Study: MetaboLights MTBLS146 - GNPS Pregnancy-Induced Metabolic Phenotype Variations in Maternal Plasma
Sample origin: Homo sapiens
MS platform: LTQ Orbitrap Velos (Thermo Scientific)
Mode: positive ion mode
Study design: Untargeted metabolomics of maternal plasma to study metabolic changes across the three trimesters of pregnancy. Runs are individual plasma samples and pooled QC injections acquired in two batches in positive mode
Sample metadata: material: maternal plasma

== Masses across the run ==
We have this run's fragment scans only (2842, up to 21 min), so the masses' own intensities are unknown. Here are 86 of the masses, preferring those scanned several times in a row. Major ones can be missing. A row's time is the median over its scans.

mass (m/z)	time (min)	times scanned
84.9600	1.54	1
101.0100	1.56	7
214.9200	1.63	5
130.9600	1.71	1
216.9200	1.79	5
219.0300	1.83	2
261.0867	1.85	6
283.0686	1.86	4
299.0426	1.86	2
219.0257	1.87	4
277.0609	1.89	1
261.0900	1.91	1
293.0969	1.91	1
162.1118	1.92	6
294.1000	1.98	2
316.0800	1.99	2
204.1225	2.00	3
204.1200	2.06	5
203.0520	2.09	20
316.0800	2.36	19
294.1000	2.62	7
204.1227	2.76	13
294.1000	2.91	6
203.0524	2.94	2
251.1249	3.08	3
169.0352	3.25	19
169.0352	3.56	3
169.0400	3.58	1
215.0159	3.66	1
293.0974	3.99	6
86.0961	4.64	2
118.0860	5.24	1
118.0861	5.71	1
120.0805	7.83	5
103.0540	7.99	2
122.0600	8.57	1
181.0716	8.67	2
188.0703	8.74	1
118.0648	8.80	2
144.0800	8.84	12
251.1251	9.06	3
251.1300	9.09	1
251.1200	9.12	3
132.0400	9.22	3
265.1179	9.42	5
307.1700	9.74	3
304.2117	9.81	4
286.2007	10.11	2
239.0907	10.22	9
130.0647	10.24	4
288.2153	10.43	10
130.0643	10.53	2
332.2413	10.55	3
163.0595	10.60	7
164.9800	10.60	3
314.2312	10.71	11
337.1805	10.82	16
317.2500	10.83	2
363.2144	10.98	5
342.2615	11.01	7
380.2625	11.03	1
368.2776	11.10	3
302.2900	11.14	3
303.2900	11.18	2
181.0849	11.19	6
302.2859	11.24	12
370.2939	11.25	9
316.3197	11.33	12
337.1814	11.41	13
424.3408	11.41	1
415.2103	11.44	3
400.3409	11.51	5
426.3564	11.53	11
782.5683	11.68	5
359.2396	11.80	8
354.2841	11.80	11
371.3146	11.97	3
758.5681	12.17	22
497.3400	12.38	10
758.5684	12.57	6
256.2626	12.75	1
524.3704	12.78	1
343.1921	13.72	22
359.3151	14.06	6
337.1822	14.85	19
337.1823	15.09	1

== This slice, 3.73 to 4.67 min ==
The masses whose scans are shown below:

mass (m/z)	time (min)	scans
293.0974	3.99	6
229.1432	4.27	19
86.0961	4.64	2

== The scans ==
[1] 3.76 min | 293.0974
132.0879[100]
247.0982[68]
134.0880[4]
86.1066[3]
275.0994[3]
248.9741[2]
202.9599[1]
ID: Likely EDTA, O=C(O)CN(CCN(CC(=O)O)CC(=O)O)CC(=O)O (C10H16N2O8, [M+H]+). Another ion of the same compound would help confirm this.

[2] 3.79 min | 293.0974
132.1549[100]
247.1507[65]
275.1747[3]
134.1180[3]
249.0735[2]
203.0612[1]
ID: Ion formula probably C10H17N2O8+. Another ion of the same compound would help confirm this. Some main peaks are unassigned, so the spectrum may be mixed.

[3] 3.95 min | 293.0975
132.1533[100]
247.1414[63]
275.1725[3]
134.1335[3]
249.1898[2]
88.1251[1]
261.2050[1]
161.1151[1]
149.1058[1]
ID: Ion formula probably C10H17N2O8+. Another ion of the same compound would help confirm this. Some main peaks are unassigned, so the spectrum may be mixed.

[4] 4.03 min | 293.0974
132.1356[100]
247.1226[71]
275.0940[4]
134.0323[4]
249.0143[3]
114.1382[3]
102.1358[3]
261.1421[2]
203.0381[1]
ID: Ion formula probably C10H17N2O8+. Another ion of the same compound would help confirm this. Some main peaks are unassigned, so the spectrum may be mixed.

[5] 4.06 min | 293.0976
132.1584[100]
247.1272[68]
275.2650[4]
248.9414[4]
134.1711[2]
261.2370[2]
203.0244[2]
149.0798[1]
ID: Ion formula probably C10H17N2O8+. Another ion of the same compound would help confirm this. Some main peaks are unassigned, so the spectrum may be mixed.

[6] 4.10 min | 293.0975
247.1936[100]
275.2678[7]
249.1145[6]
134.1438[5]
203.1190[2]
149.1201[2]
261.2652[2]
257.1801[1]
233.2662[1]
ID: Ion formula probably C10H17N2O8+. Another ion of the same compound would help confirm this. Some main peaks are unassigned, so the spectrum may be mixed.

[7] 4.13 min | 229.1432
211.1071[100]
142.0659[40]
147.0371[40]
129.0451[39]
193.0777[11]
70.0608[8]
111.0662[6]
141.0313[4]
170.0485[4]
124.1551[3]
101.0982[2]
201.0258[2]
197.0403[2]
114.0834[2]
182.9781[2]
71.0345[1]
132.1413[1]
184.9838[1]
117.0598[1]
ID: Ion formula probably C12H21O4+. A better scan would help confirm this. Some main peaks are unassigned, so the spectrum may be mixed.

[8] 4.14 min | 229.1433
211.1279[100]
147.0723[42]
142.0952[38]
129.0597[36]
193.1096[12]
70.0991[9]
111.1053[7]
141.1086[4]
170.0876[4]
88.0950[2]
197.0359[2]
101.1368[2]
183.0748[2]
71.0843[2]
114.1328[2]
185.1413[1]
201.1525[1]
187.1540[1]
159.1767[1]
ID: Ion formula probably C12H21O4+. A better scan would help confirm this. Some main peaks are unassigned, so the spectrum may be mixed.

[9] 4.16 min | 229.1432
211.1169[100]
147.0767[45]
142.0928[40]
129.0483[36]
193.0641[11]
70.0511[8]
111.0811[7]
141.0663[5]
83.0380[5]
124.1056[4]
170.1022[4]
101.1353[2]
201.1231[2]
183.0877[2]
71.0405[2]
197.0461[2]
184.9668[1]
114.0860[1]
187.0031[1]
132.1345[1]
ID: Ion formula probably C12H21O4+. A better scan would help confirm this. Some main peaks are unassigned, so the spectrum may be mixed.

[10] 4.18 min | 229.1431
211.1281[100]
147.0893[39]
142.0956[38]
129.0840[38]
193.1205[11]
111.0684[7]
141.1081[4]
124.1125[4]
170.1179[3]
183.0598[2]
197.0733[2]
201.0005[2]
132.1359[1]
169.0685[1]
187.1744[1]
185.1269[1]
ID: Ion formula probably C12H21O4+. A better scan would help confirm this. Some main peaks are unassigned, so the spectrum may be mixed.

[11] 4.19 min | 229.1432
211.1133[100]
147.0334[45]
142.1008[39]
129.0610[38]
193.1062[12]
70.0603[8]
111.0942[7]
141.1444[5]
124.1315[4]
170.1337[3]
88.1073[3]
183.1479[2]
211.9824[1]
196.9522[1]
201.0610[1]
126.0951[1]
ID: Ion formula probably C12H21O4+. A better scan would help confirm this. Some main peaks are unassigned, so the spectrum may be mixed.

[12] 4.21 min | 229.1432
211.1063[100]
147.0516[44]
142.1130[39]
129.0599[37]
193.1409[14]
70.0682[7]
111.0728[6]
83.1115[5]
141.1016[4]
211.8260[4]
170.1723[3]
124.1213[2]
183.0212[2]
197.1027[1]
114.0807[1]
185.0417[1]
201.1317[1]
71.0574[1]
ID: Ion formula probably C12H21O4+. A better scan would help confirm this. Some main peaks are unassigned, so the spectrum may be mixed.

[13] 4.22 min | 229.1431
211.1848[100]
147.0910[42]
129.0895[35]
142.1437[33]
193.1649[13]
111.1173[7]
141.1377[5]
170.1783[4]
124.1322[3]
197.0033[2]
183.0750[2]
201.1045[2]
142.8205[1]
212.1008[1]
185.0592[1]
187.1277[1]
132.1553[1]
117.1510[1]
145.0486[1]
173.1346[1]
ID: Ion formula probably C12H21O4+. A better scan would help confirm this. Some main peaks are unassigned, so the spectrum may be mixed.

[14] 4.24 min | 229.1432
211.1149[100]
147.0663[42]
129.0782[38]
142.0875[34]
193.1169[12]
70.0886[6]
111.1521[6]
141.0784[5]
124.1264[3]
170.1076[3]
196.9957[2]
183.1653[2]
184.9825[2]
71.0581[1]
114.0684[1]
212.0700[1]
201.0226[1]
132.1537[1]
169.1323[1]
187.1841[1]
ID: Ion formula C12H21O4+; adduct and structure open. A better scan would help confirm this. Some main peaks are unassigned, so the spectrum may be mixed.

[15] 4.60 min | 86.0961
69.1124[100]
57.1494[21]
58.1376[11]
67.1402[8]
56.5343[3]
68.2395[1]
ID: Ion formula probably C5H12N+. A better scan would help confirm this. Some main peaks are unassigned, so the spectrum may be mixed.

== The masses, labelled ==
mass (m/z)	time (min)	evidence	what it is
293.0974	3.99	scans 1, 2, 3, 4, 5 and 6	likely EDTA, C10H16N2O8 [M+H]+, usually a lab contaminant
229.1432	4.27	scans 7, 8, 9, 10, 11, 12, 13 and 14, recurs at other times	tentatively C12H21O4+ (the spectrum may be mixed) (perhaps background, or a peak's tail)
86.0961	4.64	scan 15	tentatively C5H12N+ (the spectrum may be mixed)